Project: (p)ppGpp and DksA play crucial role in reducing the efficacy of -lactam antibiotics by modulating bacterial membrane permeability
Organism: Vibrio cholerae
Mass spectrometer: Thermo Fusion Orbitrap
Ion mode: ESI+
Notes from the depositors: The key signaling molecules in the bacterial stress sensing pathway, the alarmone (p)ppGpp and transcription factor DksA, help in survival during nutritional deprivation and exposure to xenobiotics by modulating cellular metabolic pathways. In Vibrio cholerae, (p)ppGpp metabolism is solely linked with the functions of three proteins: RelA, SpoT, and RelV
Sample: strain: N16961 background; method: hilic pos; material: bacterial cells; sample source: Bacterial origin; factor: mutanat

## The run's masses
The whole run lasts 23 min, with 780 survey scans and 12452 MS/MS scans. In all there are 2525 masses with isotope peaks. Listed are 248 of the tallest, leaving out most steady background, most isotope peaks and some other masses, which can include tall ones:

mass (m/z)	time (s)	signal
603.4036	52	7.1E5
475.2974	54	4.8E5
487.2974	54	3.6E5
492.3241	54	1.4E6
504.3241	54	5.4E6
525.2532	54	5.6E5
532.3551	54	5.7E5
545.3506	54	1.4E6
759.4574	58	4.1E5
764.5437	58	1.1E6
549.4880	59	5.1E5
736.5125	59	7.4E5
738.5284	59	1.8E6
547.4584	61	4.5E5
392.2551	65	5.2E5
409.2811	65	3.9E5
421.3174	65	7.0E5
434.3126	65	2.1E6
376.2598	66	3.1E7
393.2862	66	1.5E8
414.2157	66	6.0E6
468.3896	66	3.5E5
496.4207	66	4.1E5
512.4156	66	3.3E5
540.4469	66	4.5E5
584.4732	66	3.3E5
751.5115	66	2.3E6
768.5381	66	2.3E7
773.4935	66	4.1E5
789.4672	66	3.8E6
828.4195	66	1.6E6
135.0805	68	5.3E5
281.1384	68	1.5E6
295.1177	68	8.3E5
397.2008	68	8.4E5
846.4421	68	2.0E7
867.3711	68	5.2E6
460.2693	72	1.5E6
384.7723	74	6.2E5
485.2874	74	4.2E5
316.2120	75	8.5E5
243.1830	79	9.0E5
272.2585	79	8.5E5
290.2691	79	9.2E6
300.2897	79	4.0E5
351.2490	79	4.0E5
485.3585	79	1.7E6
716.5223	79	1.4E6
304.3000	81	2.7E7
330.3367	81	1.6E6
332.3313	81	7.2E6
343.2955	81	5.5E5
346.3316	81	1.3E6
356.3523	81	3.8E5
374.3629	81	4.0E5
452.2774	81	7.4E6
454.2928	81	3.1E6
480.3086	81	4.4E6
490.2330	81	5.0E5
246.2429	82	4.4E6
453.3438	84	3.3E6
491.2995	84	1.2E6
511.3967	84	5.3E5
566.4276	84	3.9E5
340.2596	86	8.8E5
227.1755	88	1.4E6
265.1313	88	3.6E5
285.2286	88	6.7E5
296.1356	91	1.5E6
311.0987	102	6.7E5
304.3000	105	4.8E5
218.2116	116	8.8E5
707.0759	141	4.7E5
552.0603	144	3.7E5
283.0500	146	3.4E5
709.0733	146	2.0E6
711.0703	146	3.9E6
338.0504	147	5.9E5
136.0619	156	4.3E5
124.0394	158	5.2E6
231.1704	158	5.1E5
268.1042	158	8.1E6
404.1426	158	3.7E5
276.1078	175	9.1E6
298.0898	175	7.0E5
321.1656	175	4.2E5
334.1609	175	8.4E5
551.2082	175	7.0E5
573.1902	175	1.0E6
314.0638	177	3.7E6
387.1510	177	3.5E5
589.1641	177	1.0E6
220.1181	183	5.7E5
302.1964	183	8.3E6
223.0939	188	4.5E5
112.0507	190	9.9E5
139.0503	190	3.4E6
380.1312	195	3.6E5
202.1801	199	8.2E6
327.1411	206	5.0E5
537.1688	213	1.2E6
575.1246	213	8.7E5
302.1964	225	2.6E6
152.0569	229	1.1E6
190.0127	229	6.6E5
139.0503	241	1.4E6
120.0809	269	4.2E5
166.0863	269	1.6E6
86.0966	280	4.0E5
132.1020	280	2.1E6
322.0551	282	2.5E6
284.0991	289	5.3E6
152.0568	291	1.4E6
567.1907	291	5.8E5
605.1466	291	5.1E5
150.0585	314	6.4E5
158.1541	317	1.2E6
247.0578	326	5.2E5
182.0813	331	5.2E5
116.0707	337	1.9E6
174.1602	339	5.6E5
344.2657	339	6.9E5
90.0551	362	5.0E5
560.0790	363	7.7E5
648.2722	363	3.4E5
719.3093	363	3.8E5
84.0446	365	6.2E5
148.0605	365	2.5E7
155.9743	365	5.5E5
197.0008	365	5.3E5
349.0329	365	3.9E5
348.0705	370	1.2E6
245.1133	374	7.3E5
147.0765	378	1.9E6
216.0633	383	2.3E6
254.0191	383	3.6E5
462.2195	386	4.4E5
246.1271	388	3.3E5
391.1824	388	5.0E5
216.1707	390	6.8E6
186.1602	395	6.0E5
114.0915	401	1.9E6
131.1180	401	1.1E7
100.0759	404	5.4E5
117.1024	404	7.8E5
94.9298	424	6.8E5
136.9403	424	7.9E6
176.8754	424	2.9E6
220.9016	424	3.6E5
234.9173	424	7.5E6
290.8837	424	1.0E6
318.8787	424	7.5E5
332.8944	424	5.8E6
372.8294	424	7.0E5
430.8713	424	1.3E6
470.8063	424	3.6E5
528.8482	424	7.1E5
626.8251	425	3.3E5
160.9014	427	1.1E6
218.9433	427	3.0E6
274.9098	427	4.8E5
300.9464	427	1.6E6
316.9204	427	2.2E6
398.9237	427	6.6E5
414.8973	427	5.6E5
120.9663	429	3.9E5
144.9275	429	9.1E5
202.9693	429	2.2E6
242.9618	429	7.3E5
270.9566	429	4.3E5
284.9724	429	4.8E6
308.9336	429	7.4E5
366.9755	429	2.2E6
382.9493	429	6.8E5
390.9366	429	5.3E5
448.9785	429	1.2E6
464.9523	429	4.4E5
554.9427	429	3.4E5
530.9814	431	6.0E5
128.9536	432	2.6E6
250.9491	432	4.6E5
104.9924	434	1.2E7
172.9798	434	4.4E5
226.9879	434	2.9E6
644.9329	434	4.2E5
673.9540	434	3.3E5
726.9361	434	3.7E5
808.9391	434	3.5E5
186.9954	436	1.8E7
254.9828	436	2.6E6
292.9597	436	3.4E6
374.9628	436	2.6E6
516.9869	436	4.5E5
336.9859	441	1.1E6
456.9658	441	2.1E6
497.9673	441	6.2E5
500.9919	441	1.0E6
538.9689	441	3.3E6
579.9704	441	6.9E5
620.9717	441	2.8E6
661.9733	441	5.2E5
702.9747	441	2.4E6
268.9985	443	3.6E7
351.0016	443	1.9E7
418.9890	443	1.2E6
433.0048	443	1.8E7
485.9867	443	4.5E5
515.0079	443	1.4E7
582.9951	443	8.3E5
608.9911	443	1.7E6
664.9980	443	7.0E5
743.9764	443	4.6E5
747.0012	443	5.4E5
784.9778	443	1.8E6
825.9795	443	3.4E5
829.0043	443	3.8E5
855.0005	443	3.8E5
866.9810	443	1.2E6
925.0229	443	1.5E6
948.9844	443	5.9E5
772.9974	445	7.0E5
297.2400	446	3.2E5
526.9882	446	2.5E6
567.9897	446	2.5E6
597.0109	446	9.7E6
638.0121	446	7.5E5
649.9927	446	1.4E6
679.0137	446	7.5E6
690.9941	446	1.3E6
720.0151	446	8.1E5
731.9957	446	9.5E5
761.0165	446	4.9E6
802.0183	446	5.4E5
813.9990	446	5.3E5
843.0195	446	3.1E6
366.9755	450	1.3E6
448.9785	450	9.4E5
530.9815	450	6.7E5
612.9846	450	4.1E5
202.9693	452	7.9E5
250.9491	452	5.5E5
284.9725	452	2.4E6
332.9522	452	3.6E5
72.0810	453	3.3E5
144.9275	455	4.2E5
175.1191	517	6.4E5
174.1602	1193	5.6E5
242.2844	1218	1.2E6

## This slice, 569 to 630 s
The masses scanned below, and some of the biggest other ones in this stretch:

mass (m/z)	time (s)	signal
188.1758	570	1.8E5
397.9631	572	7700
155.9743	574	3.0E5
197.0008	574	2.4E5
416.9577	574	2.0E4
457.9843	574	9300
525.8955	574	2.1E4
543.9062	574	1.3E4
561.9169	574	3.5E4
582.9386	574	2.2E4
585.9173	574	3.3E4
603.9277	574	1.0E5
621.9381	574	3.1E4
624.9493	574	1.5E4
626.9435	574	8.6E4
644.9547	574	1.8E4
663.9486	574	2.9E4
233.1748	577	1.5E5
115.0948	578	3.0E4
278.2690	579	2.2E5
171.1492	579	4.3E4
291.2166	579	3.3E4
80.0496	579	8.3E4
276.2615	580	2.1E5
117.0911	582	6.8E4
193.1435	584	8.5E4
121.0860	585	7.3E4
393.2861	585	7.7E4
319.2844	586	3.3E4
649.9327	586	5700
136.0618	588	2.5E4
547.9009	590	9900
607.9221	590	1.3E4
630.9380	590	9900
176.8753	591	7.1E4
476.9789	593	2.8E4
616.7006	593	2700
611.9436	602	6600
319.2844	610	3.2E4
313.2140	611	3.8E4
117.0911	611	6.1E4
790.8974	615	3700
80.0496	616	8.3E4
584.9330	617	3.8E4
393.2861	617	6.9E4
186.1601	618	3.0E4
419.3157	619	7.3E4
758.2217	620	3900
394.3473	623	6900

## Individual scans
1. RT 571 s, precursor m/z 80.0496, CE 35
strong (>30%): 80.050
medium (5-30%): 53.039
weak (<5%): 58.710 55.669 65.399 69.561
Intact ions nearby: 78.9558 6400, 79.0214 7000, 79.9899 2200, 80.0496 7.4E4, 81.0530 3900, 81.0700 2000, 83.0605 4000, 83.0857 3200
Composition C5H6N+; not identified further. A better scan would help confirm this.

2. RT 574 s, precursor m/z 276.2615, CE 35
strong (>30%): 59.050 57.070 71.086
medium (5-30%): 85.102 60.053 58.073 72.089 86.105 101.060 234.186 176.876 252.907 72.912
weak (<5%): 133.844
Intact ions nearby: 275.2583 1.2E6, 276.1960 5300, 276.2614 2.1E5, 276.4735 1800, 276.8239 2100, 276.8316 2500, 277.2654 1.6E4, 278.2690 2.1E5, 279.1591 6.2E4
Ion C16H35O3+, likely [M+H]+ of C16H34O3; structure open. What was isolated is the M+1 isotope of that ion. (p = 0.92)

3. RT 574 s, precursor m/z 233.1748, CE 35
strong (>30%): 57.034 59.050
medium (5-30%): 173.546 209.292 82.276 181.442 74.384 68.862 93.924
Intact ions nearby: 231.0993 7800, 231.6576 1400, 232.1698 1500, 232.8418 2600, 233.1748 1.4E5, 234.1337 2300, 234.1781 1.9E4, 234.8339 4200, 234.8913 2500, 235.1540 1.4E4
Tentative composition C12H25O4+. (p = 0.90).
Ranked candidates: Tetrapropylene glycol, CC(O)COC(C)COC(C)COC(C)CO as [M+H-H2O]+ 5% | 3-[3-(3-prop-2-enoxypropoxy)propoxy]propan-1-ol, C=CCOCCCOCCCOCCCO as [M+H]+ 4% | CC=COC(C)COCC(C)OCC(C)O as [M+H]+ (in silico) 4% | other 87%
Peaks: 59.050 C3H7O+ (C9H18O3 lost) | 57.034 C3H5O+ (C9H20O3 lost)

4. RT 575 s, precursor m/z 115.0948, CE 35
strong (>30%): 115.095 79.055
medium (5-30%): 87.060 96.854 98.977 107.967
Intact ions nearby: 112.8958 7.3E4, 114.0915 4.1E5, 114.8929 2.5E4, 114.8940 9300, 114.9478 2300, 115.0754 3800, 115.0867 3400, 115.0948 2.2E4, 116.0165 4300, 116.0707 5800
Composition C6H12NO+; not identified further. What was isolated is the M+1 isotope of that ion. The spectrum may be mixed.

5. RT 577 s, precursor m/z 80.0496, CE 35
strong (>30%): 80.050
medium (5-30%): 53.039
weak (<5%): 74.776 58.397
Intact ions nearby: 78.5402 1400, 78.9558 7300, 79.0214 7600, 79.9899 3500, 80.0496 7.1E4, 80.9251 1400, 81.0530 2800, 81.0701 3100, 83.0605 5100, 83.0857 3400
Composition C5H6N+; not identified further. A better scan would help confirm this. (p = 0.98).
Peaks: 80.050 C5H6N+ (precursor) | 53.039 C4H5+ (HCN lost)

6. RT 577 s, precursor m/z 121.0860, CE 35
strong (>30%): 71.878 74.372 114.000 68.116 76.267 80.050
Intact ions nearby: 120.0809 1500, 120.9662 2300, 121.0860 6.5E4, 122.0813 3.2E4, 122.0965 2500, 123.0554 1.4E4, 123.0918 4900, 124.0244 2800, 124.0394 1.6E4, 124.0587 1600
Tentative composition C5H13O3+. Much of the strong signal is not assigned to this ion.

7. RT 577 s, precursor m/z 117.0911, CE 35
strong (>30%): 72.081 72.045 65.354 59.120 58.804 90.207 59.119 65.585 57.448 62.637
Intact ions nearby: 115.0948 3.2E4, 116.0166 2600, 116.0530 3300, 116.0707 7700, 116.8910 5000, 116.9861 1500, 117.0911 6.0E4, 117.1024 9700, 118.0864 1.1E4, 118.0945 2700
Tentative composition C6H13O2+. Possibly formed in the source. Much of the strong signal is not assigned to this ion.

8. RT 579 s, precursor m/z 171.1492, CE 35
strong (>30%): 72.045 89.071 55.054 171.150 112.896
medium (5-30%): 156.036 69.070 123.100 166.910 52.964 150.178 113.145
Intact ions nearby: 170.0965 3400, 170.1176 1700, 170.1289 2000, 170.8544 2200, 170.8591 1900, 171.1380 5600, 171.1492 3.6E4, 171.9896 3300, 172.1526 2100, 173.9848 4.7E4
[M+H]+ of C9H18N2O; best candidate, uncertain: 3-Cyclohexyl-1,1-dimethylurea, CN(C)C(=O)NC1CCCCC1. A better scan would help confirm this. (p = 0.56).
Ranked candidates for C9H18N2O [M+H]+: 3-Cyclohexyl-1,1-dimethylurea, CN(C)C(=O)NC1CCCCC1 56% | N,N,4,4,6-pentamethyl-5,6-dihydro-1,3-oxazin-2-amine, CC1CC(C)(C)N=C(N(C)C)O1 4% | other 40%
Peaks: 171.150 C9H19N2O+ (precursor) | 89.071 C3H9N2O+ (C6H10 lost) | 72.045 C3H6NO+ (C6H13N lost) | 69.070 C5H9+ (C4H10N2O lost) | 55.054 C4H7+ (C5H12N2O lost)

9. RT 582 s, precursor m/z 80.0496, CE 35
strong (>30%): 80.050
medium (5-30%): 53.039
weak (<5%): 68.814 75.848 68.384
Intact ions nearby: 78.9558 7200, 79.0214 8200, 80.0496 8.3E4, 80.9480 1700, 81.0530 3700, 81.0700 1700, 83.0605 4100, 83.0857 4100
Composition C5H6N+; not identified further. A better scan would help confirm this. (p = 0.98).
Peaks: 80.050 C5H6N+ (precursor) | 53.039 C4H5+ (HCN lost)

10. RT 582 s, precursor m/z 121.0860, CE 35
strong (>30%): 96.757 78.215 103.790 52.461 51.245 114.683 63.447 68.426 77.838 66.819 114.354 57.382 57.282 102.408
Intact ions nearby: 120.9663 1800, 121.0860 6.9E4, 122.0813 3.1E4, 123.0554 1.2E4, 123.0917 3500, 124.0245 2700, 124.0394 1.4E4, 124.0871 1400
Composition C5H13O3+; not identified further. A better scan would help confirm this. Much of the strong signal is not assigned to this ion.

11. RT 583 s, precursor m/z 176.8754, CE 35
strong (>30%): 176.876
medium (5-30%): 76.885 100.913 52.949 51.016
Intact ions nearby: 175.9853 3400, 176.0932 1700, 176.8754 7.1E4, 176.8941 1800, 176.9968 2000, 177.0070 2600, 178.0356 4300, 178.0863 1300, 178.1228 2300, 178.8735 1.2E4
Likely inorganic or metal-containing ion. (p = 0.65)

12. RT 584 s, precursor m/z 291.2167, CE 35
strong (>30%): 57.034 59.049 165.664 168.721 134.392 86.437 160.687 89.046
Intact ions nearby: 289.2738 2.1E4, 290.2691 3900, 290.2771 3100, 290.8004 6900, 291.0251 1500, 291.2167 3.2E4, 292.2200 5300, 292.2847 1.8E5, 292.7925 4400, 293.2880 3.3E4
Tentative composition C15H31O5+. Much of the strong signal is not assigned to this ion.

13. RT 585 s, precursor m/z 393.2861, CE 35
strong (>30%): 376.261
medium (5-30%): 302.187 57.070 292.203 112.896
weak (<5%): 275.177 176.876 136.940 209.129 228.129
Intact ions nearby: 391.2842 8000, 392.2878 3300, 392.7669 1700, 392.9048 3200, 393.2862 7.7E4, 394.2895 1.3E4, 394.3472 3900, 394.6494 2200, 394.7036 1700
Tentatively CC(C)(C)C(=O)Nc1cc(NC(=O)C(C)(C)C)cc(NC(=O)C(C)(C)C)c1 or a related isomer (C21H33N3O3, [M+NH4]+). (p = 0.51).
Ranked candidates for C21H33N3O3 [M+NH4]+: CC(C)(C)C(=O)Nc1cc(NC(=O)C(C)(C)C)cc(NC(=O)C(C)(C)C)c1 43% | other 57%
Peaks: 376.261 C21H34N3O3+ (NH3 lost) | 292.203 C16H26N3O2+ (C5H11NO lost) | 275.177 C16H23N2O2+ (C5H14N2O lost) | 209.129 C11H17N2O2+ (C10H20N2O lost) | 57.070 C4H9+

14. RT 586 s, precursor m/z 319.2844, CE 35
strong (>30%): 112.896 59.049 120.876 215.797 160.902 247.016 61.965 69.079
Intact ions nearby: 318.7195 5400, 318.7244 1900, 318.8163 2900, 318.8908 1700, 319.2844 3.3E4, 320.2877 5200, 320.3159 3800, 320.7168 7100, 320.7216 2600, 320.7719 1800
Tentative composition C18H39O4+. This ion alone may not settle the call. Much of the strong signal is not assigned to this ion.

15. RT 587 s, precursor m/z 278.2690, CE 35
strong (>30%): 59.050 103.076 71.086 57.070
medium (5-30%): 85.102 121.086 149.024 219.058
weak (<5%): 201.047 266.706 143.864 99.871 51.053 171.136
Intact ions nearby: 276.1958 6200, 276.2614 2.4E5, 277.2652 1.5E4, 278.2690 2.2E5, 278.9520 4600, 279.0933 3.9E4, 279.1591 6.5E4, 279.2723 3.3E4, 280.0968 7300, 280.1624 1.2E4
Tentatively 1-[2-(2-methoxyethoxy)ethoxy]decane, CCCCCCCCCCOCCOCCOC or a related isomer (C15H32O3, [M+NH4]+). (p = 0.52). Class: Organooxygen compounds.
Peaks: 121.086 C5H13O3+ (C10H23N lost) | 103.076 C5H11O2+ | 85.102 C6H13+ | 71.086 C5H11+ | 59.050 C3H7O+ | 57.070 C4H9+

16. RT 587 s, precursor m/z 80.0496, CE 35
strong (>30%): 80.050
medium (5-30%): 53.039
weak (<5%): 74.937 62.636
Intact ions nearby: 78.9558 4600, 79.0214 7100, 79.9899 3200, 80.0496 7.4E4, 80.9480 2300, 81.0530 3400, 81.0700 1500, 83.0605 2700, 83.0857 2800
Composition C5H6N+; not identified further. A better scan would help confirm this. (p = 0.98).
Peaks: 80.050 C5H6N+ (precursor) | 53.039 C4H5+ (HCN lost)

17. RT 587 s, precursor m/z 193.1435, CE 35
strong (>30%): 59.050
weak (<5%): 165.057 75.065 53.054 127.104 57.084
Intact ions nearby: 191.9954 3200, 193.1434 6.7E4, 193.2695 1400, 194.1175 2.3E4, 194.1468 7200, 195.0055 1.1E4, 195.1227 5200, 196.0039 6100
Tentative composition C9H21O4+. (p = 0.73).
Peaks: 59.050 C3H7O+ (C6H14O3 lost)

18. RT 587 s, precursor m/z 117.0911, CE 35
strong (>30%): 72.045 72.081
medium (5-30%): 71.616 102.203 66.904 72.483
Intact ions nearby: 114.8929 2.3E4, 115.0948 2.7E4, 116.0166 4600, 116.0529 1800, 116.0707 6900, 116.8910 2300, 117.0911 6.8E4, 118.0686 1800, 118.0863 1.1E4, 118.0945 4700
Ion C6H13O2+, likely [M+H]+ of C6H12O2; structure open. Much of the strong signal is not assigned to this ion.

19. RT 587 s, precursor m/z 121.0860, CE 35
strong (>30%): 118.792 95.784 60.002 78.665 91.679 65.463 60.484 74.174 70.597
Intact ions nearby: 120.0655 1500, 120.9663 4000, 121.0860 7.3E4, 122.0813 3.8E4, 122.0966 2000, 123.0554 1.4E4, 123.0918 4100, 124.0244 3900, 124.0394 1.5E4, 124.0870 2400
Tentative composition C5H13O3+. A better scan would help confirm this. Much of the strong signal is not assigned to this ion.

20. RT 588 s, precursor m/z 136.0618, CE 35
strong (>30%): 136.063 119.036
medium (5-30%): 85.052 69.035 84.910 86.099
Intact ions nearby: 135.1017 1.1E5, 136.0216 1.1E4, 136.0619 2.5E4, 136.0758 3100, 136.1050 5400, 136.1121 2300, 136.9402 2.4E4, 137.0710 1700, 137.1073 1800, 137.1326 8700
Composition C5H6N5+; not identified further.

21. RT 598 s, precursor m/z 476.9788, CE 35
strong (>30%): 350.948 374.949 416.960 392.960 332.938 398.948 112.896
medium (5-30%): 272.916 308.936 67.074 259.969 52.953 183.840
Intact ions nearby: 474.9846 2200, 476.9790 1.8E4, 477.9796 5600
Likely inorganic or metal-containing ion. (p = 0.65)

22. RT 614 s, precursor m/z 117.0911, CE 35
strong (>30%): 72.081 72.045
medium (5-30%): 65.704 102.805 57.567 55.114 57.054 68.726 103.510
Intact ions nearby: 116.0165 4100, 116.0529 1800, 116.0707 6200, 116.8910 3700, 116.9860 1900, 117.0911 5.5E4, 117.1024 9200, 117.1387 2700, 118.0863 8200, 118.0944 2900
Composition C6H13O2+; not identified further. Possibly formed in the source. Much of the strong signal is not assigned to this ion.

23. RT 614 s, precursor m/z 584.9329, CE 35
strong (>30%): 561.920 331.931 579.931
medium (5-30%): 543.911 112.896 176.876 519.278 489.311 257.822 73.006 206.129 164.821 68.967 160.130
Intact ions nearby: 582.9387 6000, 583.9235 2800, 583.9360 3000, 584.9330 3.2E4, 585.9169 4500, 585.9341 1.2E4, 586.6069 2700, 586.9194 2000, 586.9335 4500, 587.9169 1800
Likely inorganic or metal-containing ion. (p = 0.80)

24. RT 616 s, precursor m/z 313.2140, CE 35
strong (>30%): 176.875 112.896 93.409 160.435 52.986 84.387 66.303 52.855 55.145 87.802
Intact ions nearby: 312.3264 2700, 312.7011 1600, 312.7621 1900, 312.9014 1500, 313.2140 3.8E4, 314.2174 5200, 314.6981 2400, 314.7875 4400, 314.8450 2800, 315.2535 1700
Composition C16H34KO3+; not identified further. This ion alone may not settle the call. Much of the strong signal is not assigned to this ion.

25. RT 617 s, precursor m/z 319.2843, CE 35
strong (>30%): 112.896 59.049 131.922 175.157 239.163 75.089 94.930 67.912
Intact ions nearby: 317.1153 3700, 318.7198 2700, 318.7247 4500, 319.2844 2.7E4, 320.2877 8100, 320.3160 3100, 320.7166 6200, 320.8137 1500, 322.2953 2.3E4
Tentative composition C18H39O4+. This ion alone may not settle the call. Much of the strong signal is not assigned to this ion.

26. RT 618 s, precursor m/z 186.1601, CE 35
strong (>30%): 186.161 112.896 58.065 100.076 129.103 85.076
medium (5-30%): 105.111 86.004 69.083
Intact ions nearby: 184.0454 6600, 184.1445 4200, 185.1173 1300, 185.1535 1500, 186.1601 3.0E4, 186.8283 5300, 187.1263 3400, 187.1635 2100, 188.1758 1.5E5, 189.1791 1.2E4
Ion C9H20N3O+, likely [M+H]+ of C9H19N3O; structure open. A better scan would help confirm this. (p = 0.72).
Peaks: 186.161 C9H20N3O+ (precursor) | 129.103 C6H13N2O+ (C3H7N lost) | 100.076 C5H10NO+ (C4H10N2 lost) | 85.076 C4H9N2+ (C5H11NO lost) | 58.065 C3H8N+ (C6H12N2O lost)

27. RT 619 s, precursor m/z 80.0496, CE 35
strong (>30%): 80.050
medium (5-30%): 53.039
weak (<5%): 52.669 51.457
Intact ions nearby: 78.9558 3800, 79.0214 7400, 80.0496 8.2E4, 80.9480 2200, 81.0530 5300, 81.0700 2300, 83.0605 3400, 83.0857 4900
Composition C5H6N+; not identified further. A better scan would help confirm this. (p = 0.97).
Peaks: 80.050 C5H6N+ (precursor) | 53.039 C4H5+ (HCN lost)

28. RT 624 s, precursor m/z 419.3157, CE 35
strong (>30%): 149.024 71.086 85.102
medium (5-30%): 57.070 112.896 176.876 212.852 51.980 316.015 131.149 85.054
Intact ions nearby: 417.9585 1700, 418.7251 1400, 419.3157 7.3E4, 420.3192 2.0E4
Ranked ion formulas (unconfirmed): C26H43O4+ 0.76. The first would be C26H42O4 as [M+H]+. Under C26H43O4+: assigned product ions: 149.024 C8H5O3+, 85.102 C6H13+, 71.086 C5H11+, 57.070 C4H9+. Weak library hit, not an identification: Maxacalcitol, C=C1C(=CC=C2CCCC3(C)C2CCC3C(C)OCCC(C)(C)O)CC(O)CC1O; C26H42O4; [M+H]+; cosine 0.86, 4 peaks.

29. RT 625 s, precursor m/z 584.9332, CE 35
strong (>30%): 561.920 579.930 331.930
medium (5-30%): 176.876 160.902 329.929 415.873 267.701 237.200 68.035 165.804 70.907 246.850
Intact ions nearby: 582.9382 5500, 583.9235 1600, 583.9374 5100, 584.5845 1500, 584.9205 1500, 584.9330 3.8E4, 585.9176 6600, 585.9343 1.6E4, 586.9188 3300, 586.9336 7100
Likely inorganic or metal-containing ion. (p = 0.65)

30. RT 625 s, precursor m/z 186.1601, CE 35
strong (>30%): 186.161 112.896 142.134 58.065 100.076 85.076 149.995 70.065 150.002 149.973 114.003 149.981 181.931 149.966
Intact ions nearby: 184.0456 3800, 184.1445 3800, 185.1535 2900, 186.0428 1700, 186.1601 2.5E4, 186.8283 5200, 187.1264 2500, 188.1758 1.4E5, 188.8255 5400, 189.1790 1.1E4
Tentative composition C9H20N3O+. This spectrum alone may not be enough to confirm it.

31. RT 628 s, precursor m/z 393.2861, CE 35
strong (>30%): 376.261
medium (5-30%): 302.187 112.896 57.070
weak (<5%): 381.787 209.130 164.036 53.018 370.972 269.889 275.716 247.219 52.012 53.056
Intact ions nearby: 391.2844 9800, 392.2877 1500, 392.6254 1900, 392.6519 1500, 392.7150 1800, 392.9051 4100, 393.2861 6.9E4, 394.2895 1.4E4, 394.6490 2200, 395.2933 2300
[M+NH4]+ of C21H33N3O3; best candidate, uncertain: CC(C)(C)C(=O)Nc1cc(NC(=O)C(C)(C)C)cc(NC(=O)C(C)(C)C)c1. A better scan would help confirm this. (p = 0.55).
Ranked candidates for C21H33N3O3 [M+NH4]+: CC(C)(C)C(=O)Nc1cc(NC(=O)C(C)(C)C)cc(NC(=O)C(C)(C)C)c1 55% | other 45%
Peaks: 376.261 C21H34N3O3+ (NH3 lost) | 57.070 C4H9+

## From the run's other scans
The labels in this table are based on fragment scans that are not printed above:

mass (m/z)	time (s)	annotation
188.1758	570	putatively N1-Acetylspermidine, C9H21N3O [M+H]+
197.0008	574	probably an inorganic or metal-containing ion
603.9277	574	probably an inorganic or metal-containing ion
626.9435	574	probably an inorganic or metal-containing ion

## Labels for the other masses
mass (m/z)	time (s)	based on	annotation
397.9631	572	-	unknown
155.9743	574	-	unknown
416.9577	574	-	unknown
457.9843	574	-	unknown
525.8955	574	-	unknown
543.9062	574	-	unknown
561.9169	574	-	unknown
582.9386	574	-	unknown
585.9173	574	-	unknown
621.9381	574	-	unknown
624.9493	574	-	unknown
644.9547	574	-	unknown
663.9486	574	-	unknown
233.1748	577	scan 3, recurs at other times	tentatively C12H25O4+ (perhaps background, or a peak's tail)
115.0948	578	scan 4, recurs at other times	perhaps an isotope peak of C6H12NO+ (perhaps background, or a peak's tail)
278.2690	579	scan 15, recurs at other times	tentatively 1-[2-(2-methoxyethoxy)ethoxy]decane or an isomer, C15H32O3 [M+NH4]+, usually a lab contaminant (perhaps background, or a peak's tail)
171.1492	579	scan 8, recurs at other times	tentatively 3-Cyclohexyl-1,1-dimethylurea, C9H18N2O [M+H]+ (perhaps background, or a peak's tail)
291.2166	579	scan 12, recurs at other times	tentatively C15H31O5+ (the spectrum may be mixed) (perhaps background, or a peak's tail)
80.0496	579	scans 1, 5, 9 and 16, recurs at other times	probably C5H6N+ (perhaps background, or a peak's tail)
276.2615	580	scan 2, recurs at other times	perhaps an isotope peak of C16H35O3+ (perhaps background, or a peak's tail)
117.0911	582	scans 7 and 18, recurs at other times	probably C6H12O2 [M+H]+ (the spectrum may be mixed) (perhaps background, or a peak's tail)
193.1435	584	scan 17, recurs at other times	tentatively C9H21O4+ (perhaps background, or a peak's tail)
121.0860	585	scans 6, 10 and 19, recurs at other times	tentatively C5H13O3+ (the spectrum may be mixed) (perhaps background, or a peak's tail)
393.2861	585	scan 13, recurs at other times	tentatively CC(C)(C)C(=O)Nc1cc(NC(=O)C(C)(C)C)cc(NC(=O)C(C)(C)C)c1 or an isomer, C21H33N3O3 [M+NH4]+, usually a lab contaminant (perhaps background, or a peak's tail)
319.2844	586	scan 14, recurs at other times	tentatively C18H39O4+ (the spectrum may be mixed) (perhaps background, or a peak's tail)
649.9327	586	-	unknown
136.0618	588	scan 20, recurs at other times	probably C5H6N5+ (perhaps background, or a peak's tail)
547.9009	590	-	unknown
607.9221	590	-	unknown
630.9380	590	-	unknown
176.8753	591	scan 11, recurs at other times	probably an inorganic or metal-containing ion (perhaps background, or a peak's tail)
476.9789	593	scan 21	probably an inorganic or metal-containing ion
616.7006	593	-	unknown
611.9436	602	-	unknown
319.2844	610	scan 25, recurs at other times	tentatively C18H39O4+ (the spectrum may be mixed) (perhaps background, or a peak's tail)
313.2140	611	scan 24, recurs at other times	probably C16H34KO3+ (the spectrum may be mixed) (perhaps background, or a peak's tail)
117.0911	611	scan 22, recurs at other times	probably C6H13O2+ (the spectrum may be mixed) (perhaps background, or a peak's tail)
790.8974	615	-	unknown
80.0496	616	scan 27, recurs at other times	probably C5H6N+ (perhaps background, or a peak's tail)
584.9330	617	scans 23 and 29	probably an inorganic or metal-containing ion
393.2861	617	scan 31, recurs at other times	tentatively CC(C)(C)C(=O)Nc1cc(NC(=O)C(C)(C)C)cc(NC(=O)C(C)(C)C)c1, C21H33N3O3 [M+NH4]+, usually a lab contaminant (perhaps background, or a peak's tail)
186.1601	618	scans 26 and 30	probably C9H19N3O [M+H]+
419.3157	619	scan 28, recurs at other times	unknown (perhaps background, or a peak's tail)
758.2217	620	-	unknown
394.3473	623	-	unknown